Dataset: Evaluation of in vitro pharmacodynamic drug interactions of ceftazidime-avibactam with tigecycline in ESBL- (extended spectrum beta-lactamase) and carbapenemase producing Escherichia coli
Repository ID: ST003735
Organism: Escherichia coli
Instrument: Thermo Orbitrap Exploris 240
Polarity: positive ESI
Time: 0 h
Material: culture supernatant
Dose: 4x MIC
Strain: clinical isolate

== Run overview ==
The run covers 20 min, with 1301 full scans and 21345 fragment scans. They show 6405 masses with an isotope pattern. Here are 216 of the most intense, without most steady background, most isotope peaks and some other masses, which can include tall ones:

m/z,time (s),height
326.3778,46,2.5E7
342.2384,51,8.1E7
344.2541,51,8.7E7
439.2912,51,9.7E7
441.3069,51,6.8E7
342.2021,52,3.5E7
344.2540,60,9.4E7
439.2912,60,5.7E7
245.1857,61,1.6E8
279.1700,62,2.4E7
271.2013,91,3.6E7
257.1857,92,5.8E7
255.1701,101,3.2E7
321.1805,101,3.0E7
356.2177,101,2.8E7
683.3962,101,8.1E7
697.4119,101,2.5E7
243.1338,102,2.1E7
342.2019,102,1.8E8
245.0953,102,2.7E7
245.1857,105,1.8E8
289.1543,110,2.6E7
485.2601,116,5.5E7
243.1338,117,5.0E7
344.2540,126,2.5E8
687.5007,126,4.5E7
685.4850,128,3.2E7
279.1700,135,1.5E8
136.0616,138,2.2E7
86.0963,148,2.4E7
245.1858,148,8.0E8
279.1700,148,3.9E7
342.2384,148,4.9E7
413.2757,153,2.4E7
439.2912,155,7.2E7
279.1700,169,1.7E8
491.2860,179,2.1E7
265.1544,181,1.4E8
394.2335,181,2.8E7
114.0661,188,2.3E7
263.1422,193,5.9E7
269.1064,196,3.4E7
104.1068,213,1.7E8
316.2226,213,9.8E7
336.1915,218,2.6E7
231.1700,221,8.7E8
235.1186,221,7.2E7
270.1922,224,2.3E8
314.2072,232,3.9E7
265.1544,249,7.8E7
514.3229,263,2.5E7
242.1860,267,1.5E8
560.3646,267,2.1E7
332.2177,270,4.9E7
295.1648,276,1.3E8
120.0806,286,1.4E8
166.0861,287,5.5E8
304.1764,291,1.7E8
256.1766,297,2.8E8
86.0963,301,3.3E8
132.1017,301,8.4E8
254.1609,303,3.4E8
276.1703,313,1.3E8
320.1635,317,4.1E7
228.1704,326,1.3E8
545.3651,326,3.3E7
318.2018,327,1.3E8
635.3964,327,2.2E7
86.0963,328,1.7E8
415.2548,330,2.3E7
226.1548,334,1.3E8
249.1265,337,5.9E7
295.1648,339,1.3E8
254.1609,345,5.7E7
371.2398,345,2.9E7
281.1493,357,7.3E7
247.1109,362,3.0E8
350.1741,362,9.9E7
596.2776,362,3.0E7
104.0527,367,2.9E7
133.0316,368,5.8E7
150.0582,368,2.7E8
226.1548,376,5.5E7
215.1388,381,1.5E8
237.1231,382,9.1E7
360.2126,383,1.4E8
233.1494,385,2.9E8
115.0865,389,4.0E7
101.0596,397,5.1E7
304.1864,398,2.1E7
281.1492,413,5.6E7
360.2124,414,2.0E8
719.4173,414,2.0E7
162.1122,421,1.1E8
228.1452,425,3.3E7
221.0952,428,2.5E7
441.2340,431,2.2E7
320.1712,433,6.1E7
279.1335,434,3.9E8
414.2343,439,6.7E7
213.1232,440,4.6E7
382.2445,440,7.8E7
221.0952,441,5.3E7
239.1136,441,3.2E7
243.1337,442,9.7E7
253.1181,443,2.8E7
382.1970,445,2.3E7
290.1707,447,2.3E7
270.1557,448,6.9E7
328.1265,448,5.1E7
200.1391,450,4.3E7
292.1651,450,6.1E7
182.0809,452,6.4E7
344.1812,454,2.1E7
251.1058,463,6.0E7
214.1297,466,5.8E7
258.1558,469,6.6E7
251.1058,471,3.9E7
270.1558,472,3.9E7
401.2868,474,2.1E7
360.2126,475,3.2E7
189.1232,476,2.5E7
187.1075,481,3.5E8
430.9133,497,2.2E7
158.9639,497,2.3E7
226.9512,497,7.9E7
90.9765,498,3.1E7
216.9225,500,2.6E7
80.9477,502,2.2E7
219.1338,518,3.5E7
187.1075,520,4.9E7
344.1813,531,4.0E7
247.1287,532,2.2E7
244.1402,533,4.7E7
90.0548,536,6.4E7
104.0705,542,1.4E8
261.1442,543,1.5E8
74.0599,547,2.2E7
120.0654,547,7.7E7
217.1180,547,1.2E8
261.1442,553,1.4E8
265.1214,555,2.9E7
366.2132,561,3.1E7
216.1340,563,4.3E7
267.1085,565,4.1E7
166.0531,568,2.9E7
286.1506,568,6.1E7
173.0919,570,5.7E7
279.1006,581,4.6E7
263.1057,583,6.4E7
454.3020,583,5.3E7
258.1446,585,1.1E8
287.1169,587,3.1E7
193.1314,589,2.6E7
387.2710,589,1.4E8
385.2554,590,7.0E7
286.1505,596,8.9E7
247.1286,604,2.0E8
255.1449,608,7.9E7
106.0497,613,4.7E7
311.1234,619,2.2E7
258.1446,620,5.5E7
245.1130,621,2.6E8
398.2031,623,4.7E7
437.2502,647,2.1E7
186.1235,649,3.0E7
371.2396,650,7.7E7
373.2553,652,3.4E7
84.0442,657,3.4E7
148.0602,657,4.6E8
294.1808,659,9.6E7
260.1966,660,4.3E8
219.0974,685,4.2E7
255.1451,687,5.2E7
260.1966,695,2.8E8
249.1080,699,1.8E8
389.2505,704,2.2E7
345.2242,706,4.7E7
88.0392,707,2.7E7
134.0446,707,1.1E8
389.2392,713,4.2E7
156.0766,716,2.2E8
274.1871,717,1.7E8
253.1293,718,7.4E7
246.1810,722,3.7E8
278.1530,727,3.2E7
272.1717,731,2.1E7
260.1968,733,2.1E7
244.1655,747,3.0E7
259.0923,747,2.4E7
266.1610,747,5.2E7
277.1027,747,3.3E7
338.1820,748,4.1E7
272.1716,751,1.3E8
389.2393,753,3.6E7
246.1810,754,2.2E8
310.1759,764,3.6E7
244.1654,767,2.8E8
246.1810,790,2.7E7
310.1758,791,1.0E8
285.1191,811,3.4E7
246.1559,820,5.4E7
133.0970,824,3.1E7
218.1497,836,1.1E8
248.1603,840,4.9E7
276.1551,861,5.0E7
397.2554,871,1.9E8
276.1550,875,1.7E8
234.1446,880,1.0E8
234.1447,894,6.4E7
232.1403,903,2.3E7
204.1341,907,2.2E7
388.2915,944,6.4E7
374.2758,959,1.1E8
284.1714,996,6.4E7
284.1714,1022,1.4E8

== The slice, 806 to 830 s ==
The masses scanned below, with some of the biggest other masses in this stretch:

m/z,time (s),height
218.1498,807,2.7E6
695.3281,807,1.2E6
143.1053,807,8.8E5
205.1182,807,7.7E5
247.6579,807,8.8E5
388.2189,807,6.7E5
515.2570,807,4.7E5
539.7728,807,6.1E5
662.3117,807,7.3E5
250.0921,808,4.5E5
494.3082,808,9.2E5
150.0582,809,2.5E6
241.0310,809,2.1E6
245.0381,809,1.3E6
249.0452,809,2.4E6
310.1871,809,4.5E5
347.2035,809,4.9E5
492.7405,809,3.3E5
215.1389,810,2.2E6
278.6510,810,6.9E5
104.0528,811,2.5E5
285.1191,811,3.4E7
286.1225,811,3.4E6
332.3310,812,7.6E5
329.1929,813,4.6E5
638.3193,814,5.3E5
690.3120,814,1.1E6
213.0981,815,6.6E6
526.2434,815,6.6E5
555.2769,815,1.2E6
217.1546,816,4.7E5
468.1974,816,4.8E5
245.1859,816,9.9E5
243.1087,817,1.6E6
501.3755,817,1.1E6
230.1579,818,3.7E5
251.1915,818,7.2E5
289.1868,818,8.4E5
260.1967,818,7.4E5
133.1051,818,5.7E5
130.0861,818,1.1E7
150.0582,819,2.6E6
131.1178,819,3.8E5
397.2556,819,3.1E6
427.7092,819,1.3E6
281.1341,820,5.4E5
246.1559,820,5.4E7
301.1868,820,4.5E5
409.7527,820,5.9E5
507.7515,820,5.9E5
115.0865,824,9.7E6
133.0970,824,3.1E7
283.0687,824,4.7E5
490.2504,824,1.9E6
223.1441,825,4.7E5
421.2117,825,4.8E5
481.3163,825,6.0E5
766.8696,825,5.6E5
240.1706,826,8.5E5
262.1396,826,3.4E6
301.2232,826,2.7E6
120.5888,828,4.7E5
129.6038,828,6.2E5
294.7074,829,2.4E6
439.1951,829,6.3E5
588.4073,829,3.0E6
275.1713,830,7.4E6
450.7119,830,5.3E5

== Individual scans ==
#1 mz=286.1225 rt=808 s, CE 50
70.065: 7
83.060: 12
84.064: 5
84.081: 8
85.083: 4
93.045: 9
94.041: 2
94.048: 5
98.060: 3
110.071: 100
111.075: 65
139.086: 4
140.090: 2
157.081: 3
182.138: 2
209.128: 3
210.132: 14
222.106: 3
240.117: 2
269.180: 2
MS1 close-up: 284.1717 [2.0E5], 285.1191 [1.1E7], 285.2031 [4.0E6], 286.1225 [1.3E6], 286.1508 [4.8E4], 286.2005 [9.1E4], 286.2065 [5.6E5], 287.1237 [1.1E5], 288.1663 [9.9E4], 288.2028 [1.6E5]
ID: Ion C11H17N4O5+, likely [M+H]+ of C11H16N4O5; structure open. The selected precursor is its M+1 isotope peak.

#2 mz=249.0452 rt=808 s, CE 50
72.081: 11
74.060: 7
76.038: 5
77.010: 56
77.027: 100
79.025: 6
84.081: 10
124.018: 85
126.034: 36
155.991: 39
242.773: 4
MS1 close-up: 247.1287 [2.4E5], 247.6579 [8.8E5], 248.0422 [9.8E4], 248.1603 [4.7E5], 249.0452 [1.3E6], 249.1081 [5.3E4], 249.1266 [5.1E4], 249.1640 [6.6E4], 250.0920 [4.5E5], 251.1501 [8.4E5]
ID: Formula: undetermined. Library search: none.

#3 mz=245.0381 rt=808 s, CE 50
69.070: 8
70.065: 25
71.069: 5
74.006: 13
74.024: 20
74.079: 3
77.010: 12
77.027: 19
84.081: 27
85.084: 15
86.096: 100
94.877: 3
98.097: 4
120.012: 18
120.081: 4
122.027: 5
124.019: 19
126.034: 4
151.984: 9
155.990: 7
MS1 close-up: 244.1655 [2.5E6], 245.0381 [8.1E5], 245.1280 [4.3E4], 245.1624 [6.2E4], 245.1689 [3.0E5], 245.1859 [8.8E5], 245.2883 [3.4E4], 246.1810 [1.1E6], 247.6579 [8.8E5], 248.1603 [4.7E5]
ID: Low-mass fragments fit 74.024 C2H4NO2+. Formula: undetermined. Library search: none. The spectrum may be mixed.

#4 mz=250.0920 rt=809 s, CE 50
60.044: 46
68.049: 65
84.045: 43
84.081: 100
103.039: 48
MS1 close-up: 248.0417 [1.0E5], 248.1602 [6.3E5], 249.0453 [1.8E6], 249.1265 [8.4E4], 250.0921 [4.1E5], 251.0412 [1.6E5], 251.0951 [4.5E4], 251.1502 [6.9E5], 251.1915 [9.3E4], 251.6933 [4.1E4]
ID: Ion formula probably C9H16NO7+. A better scan would help confirm this.
Annotated peaks: m/z 60.044 C2H6NO+ | m/z 68.049 C4H6N+ | m/z 84.045 C4H6NO+ | m/z 84.081 C5H10N+ | m/z 103.039 C4H7O3+

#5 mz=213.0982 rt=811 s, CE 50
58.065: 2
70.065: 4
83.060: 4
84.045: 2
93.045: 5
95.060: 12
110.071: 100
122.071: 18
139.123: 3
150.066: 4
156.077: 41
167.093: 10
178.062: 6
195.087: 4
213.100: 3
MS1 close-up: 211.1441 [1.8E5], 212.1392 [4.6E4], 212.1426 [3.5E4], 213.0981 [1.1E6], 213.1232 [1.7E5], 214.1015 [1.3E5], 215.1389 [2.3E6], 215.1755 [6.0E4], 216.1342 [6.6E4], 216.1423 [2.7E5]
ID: Likely Gly-his, NCC(=O)NC(Cc1cnc[nH]1)C(=O)O or a close isomer (C8H12N4O3, [M+H]+). Class: Carboxylic acids and derivatives.
Annotated peaks: m/z 70.065 C4H8N+ | m/z 83.060 C4H7N2+ | m/z 93.045 C5H5N2+ | m/z 95.060 C5H7N2+ | m/z 110.071 C5H8N3+ | m/z 122.071 C6H8N3+ | m/z 150.066 C7H8N3O+ | m/z 156.077 C6H10N3O2+ | m/z 167.093 C7H11N4O+ | m/z 178.062 C8H8N3O2+ | m/z 213.100 C8H13N4O3+ precursor

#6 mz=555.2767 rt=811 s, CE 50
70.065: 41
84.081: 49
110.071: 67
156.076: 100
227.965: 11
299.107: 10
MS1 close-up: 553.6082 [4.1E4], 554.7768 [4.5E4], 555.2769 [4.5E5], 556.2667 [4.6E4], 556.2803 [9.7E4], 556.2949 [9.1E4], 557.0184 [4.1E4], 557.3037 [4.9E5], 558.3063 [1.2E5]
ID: Low-mass fragments fit 156.076 C6H10N3O2+, 110.071 C5H8N3+, 84.081 C5H10N+, 70.065 C4H8N+. Ranked ion formulas (unconfirmed): C24H39N6O9+, score 0.11. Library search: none.

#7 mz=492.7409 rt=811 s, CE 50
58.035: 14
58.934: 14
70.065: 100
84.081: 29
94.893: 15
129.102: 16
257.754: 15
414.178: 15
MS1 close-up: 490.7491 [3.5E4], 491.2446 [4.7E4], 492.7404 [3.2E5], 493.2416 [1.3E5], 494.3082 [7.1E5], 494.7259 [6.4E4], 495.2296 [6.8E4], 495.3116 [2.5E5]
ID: Low-mass fragments fit 129.102 C6H13N2O+, 84.081 C5H10N+, 70.065 C4H8N+. Formula: undetermined. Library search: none.

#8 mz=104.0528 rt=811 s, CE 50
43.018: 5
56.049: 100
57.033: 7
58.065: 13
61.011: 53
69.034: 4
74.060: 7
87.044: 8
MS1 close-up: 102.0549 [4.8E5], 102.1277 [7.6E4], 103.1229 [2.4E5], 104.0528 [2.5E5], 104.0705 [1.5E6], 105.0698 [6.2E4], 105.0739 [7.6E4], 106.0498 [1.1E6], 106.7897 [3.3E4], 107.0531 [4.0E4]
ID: Composition C4H10NS+; not identified further. Possibly formed in the source.
Annotated peaks: m/z 56.049 C3H6N+ | m/z 58.065 C3H8N+ | m/z 61.011 C2H5S+

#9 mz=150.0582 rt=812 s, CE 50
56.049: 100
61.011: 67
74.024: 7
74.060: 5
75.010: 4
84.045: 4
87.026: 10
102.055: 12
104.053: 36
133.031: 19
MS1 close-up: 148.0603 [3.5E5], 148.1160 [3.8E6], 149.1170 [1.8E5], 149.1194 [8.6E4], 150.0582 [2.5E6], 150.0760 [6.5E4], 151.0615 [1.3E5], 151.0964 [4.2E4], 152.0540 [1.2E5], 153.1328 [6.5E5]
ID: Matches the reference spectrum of Methionine. Formula C5H11NO2S, ion [M+H]+, structure CSCCC(N)C(=O)O.
Annotated peaks: m/z 56.049 C3H6N+ | m/z 61.011 C2H5S+ | m/z 74.024 C2H4NO2+ | m/z 74.060 C3H8NO+ | m/z 84.045 C4H6NO+ | m/z 87.026 C4H7S+ | m/z 102.055 C4H8NO2+ | m/z 104.053 C4H10NS+ | m/z 133.031 C5H9O2S+

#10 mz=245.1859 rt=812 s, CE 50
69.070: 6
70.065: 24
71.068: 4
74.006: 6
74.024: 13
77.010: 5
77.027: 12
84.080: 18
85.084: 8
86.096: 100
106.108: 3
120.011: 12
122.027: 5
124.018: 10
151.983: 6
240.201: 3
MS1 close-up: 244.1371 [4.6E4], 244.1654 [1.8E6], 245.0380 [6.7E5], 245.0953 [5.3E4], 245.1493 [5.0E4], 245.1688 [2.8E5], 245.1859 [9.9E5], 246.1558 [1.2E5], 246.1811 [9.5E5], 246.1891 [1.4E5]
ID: Ion C12H25N2O3+, likely [M+H]+ of C12H24N2O3; structure open. Class: Carboxylic acids and derivatives.
Annotated peaks: m/z 69.070 C5H9+ | m/z 70.065 C4H8N+ | m/z 74.024 C2H4NO2+ | m/z 84.080 C5H10N+ | m/z 86.096 C5H12N+

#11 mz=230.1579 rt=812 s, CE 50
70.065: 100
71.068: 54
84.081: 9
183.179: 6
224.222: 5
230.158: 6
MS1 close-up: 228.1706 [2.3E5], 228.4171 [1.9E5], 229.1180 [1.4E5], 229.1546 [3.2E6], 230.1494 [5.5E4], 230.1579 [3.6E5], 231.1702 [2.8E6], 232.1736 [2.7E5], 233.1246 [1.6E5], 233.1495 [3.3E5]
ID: Composition C11H21N2O3+; not identified further. The selected precursor is its M+1 isotope peak.

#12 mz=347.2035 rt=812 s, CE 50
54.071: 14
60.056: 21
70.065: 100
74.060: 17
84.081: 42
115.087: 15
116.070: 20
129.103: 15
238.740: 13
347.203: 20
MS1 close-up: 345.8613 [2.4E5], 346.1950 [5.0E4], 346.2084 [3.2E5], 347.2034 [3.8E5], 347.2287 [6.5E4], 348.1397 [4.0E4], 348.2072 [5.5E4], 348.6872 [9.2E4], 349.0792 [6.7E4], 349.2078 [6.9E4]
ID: Ion C13H27N6O5+, likely [M+H]+ of C13H26N6O5; structure open.
Annotated peaks: m/z 70.065 C4H8N+ | m/z 74.060 C3H8NO+ | m/z 84.081 C5H10N+ | m/z 115.087 C5H11N2O+ | m/z 116.070 C5H10NO2+ | m/z 129.103 C6H13N2O+ | m/z 347.203 C13H27N6O5+ precursor

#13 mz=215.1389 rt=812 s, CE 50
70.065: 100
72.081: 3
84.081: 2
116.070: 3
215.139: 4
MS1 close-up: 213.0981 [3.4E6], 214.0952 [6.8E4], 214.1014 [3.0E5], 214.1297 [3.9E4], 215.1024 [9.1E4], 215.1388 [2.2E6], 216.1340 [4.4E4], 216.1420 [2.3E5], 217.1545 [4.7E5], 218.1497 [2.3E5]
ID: Formula C10H18N2O3, ion [M+H]+. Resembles H-Pro-Val-OH (CC(C)C(NC(=O)C1CCCN1)C(=O)O) but not peak for peak; possibly an isomer.
Annotated peaks: m/z 70.065 C4H8N+ | m/z 72.081 C4H10N+ | m/z 84.081 C5H10N+ | m/z 116.070 C5H10NO2+ | m/z 215.139 C10H19N2O3+ precursor

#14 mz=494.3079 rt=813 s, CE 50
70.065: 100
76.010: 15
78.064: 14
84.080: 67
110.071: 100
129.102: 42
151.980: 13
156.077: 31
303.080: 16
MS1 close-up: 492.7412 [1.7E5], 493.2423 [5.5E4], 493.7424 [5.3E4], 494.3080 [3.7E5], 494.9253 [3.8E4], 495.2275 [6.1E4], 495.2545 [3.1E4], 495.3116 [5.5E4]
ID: Ion C23H40N7O5+, likely [M+H]+ of C23H39N7O5; structure open.
Annotated peaks: m/z 70.065 C4H8N+ | m/z 84.080 C5H10N+ | m/z 110.071 C5H8N3+ | m/z 129.102 C6H13N2O+ | m/z 156.077 C6H10N3O2+

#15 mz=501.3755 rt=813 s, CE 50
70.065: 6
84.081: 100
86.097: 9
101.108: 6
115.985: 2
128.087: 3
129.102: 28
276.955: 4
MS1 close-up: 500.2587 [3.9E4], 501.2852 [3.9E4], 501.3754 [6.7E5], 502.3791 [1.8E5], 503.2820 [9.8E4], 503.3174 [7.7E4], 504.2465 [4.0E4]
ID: Ion C24H49N6O5+, likely [M+H]+ of C24H48N6O5; structure open.
Annotated peaks: m/z 70.065 C4H8N+ | m/z 84.081 C5H10N+ | m/z 86.097 C5H12N+ | m/z 101.108 C5H13N2+ | m/z 129.102 C6H13N2O+

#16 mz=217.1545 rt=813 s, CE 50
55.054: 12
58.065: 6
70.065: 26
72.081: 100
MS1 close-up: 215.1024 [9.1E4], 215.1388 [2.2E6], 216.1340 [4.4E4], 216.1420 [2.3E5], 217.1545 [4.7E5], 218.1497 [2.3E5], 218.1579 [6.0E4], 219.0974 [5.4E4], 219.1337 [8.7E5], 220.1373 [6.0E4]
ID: Ion C10H21N2O3+, likely [M+H]+ of C10H20N2O3; structure open.
Annotated peaks: m/z 55.054 C4H7+ | m/z 58.065 C3H8N+ | m/z 70.065 C4H8N+ | m/z 72.081 C4H10N+
Chance of each structure for C10H20N2O3 [M+H]+: Valylvaline, CC(C)C(N)C(=O)NC(C(=O)O)C(C)C: 0.15 | something else: 0.85

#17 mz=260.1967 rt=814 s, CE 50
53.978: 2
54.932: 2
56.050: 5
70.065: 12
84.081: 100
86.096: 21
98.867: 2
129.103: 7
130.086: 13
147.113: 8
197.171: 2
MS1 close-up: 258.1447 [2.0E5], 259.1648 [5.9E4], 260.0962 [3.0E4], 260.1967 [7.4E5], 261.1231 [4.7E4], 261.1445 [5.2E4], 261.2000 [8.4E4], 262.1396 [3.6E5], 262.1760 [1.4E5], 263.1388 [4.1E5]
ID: Ion C12H26N3O3+, likely [M+H]+ of C12H25N3O3; structure open. Class: Carboxylic acids and derivatives.
Annotated peaks: m/z 56.050 C3H6N+ | m/z 70.065 C4H8N+ | m/z 84.081 C5H10N+ | m/z 86.096 C5H12N+ | m/z 129.103 C6H13N2O+ | m/z 130.086 C6H12NO2+ | m/z 147.113 C6H15N2O2+

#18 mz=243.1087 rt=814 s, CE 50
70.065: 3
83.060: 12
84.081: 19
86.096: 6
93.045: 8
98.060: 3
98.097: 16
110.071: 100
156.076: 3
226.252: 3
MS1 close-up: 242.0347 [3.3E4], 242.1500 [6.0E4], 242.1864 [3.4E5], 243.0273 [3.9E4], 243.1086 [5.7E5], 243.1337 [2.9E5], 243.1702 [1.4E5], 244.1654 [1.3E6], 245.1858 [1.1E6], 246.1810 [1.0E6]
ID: Composition C9H15N4O4+; not identified further.
Annotated peaks: m/z 83.060 C4H7N2+ | m/z 84.081 C5H10N+ | m/z 86.096 C5H12N+ | m/z 93.045 C5H5N2+ | m/z 98.097 C6H12N+ | m/z 110.071 C5H8N3+

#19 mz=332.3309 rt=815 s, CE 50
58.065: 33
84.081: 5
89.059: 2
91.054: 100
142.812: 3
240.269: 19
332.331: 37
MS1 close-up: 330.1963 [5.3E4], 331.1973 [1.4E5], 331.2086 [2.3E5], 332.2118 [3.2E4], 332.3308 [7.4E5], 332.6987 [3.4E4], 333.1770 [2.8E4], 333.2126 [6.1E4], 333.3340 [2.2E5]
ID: Composition C23H42N+; not identified further.
Annotated peaks: m/z 58.065 C3H8N+ | m/z 84.081 C5H10N+ | m/z 91.054 C7H7+ | m/z 240.269 C16H34N+ | m/z 332.331 C23H42N+ precursor

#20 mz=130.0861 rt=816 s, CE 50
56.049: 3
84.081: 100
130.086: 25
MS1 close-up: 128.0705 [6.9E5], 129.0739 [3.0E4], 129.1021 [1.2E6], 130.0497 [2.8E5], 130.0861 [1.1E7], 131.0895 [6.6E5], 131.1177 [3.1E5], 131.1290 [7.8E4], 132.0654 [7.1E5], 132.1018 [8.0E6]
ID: Ion C6H12NO2+, likely [M+H]+ of C6H11NO2; structure open.
Annotated peaks: m/z 84.081 C5H10N+ | m/z 130.086 C6H12NO2+ precursor
Chance of each structure for C6H11NO2 [M+H]+: Pipecolic acid, O=C(O)C1CCCCN1: 0.34 | something else: 0.66

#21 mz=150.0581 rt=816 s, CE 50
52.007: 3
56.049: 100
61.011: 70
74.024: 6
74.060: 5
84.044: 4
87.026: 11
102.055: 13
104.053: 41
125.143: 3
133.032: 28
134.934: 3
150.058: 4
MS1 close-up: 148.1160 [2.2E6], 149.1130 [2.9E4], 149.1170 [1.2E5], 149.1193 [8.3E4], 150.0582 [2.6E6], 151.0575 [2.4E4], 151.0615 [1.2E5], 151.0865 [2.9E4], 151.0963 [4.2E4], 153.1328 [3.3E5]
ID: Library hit: Methionine; C5H11NO2S; [M+H]+; CSCCC(N)C(=O)O.
Annotated peaks: m/z 56.049 C3H6N+ | m/z 61.011 C2H5S+ | m/z 74.024 C2H4NO2+ | m/z 74.060 C3H8NO+ | m/z 84.044 C4H6NO+ | m/z 87.026 C4H7S+ | m/z 102.055 C4H8NO2+ | m/z 104.053 C4H10NS+ | m/z 133.032 C5H9O2S+ | m/z 150.058 C5H12NO2S+ precursor

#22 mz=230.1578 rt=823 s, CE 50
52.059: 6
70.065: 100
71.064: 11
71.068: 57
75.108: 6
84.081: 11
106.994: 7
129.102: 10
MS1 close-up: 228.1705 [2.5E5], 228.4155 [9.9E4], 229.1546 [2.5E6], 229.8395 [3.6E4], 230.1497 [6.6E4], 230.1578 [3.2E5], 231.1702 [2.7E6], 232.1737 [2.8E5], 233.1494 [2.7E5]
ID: Composition C11H21N2O3+; not identified further. The selected precursor is its M+1 isotope peak.

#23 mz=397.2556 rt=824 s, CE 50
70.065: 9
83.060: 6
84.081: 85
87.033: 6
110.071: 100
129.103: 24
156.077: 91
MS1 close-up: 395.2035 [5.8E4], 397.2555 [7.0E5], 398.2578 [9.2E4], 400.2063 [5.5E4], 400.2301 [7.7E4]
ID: [M+H]+ of C18H32N6O4; a weak lead is CC(C)CC(NC(=O)C(N)CCCCN)C(=O)NC(Cc1cnc[nH]1)C(=O)O or something close to it.
Annotated peaks: m/z 70.065 C4H8N+ | m/z 83.060 C4H7N2+ | m/z 84.081 C5H10N+ | m/z 110.071 C5H8N3+ | m/z 129.103 C6H13N2O+ | m/z 156.077 C6H10N3O2+
Chance of each structure for C18H32N6O4 [M+H]+: CC(C)CC(NC(=O)C(N)CCCCN)C(=O)NC(Cc1cnc[nH]1)C(=O)O: 0.07 | CCC(C)C(NC(=O)C(N)CCCCN)C(=O)NC(Cc1cnc[nH]1)C(=O)O: 0.07 | something else: 0.86

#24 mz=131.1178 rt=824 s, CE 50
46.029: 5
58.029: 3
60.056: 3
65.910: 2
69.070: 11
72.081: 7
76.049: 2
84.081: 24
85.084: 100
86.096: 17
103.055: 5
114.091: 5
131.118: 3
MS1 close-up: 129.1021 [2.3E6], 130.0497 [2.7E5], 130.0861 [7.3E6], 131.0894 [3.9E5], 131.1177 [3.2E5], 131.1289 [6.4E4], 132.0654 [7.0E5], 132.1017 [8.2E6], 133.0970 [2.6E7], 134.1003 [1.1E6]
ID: Composition C6H15N2O+; not identified further. Some main peaks are unassigned, so the spectrum may be mixed. The spectrum may be mixed.

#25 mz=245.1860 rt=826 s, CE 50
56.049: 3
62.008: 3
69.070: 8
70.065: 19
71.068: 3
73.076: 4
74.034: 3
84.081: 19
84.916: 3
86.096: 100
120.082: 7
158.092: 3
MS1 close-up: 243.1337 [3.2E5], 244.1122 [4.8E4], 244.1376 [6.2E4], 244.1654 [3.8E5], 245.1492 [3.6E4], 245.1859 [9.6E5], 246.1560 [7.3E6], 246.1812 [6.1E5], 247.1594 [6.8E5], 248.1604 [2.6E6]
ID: [M+H]+ of C12H24N2O3; a weak lead is H-Leu-Ile-OH, CCC(C)C(NC(=O)C(N)CC(C)C)C(=O)O or something close to it.
Annotated peaks: m/z 69.070 C5H9+ | m/z 70.065 C4H8N+ | m/z 84.081 C5H10N+ | m/z 86.096 C5H12N+ | m/z 120.082 C8H10N+

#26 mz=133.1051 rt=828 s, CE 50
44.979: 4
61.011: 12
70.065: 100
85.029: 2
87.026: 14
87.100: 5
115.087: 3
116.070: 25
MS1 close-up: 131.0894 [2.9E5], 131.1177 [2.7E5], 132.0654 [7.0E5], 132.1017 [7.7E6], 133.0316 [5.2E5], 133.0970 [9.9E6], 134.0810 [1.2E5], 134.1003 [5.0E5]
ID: Ion C6H14NO2+, likely [M+H]+ of C6H13NO2; structure open. The selected precursor is its M+1 isotope peak. The spectrum may be mixed.

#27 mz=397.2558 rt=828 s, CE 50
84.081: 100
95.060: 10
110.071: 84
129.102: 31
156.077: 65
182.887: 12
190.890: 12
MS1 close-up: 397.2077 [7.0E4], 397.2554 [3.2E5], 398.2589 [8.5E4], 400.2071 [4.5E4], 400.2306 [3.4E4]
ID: [M+H]+ of C18H32N6O4; a weak lead is CC(C)CC(NC(=O)C(N)CCCCN)C(=O)NC(Cc1cnc[nH]1)C(=O)O or something close to it.
Annotated peaks: m/z 84.081 C5H10N+ | m/z 95.060 C5H7N2+ | m/z 110.071 C5H8N3+ | m/z 129.102 C6H13N2O+ | m/z 156.077 C6H10N3O2+
Chance of each structure for C18H32N6O4 [M+H]+: CC(C)CC(NC(=O)C(N)CCCCN)C(=O)NC(Cc1cnc[nH]1)C(=O)O: 0.07 | CCC(C)C(NC(=O)C(N)CCCCN)C(=O)NC(Cc1cnc[nH]1)C(=O)O: 0.07 | something else: 0.86

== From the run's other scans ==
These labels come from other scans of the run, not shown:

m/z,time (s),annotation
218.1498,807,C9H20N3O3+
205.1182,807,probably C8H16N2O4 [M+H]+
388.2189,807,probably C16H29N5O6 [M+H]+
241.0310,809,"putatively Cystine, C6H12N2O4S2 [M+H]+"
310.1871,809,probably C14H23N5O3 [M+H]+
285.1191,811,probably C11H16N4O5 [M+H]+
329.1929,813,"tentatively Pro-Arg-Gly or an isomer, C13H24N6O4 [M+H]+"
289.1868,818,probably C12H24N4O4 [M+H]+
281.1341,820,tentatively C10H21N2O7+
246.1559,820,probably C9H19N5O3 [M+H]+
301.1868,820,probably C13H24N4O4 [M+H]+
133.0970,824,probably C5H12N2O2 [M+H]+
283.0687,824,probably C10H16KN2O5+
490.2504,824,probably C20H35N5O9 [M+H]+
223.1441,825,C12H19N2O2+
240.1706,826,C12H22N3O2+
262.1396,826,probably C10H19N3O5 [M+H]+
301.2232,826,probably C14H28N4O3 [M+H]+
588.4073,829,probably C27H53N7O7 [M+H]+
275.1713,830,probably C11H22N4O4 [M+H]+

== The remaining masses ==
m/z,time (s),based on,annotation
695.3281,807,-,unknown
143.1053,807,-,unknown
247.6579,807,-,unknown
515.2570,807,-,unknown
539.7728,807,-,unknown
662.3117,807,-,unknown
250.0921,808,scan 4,tentatively C9H16NO7+
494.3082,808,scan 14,probably C23H39N7O5 [M+H]+
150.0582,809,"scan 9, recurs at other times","putatively Methionine, C5H11NO2S [M+H]+ (perhaps background, or a peak's tail)"
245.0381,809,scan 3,unknown
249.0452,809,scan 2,unknown
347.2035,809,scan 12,probably C13H26N6O5 [M+H]+
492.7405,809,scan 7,unknown
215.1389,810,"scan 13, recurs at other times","tentatively H-Pro-Val-OH or an isomer, C10H18N2O3 [M+H]+ (perhaps background, or a peak's tail)"
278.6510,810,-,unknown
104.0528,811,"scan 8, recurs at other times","C4H10NS+ (perhaps background, or a peak's tail)"
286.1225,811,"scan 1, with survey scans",probably an isotope peak of 285.1191
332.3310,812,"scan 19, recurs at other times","C23H42N+ (perhaps background, or a peak's tail)"
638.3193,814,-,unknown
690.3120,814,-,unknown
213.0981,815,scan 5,"likely Gly-his or an isomer, C8H12N4O3 [M+H]+"
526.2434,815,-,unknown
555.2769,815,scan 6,unknown
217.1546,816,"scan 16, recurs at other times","probably C10H20N2O3 [M+H]+ (perhaps background, or a peak's tail)"
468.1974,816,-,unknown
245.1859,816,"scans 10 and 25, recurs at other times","tentatively H-Leu-Ile-OH or an isomer, C12H24N2O3 [M+H]+ (perhaps background, or a peak's tail)"
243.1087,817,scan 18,C9H15N4O4+
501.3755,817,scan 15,probably C24H48N6O5 [M+H]+
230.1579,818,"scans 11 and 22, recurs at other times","perhaps an isotope peak of C11H21N2O3+ (perhaps background, or a peak's tail)"
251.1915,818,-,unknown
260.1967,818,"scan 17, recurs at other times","probably C12H25N3O3 [M+H]+ (perhaps background, or a peak's tail)"
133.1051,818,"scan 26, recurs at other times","perhaps an isotope peak of C6H14NO2+ (perhaps background, or a peak's tail)"
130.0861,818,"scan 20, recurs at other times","probably C6H11NO2 [M+H]+ (perhaps background, or a peak's tail)"
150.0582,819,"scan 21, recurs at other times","putatively Methionine, C5H11NO2S [M+H]+ (perhaps background, or a peak's tail)"
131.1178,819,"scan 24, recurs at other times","probably C6H15N2O+ (the spectrum may be mixed) (perhaps background, or a peak's tail)"
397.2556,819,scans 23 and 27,"tentatively CC(C)CC(NC(=O)C(N)CCCCN)C(=O)NC(Cc1cnc[nH]1)C(=O)O or an isomer, C18H32N6O4 [M+H]+"
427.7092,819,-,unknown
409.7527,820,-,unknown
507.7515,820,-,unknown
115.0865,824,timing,probably [M+H-H2O]+ of the molecule that gives 133.0970 (C5H12N2O2)
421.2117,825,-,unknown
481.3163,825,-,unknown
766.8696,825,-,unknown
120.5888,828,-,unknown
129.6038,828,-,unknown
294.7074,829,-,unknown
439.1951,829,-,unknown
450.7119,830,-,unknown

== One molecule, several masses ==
- At 824 s, 2 masses probably come from one molecule, C5H12N2O2: 133.0970 [M+H]+ and 115.0865 [M+H-H2O]+.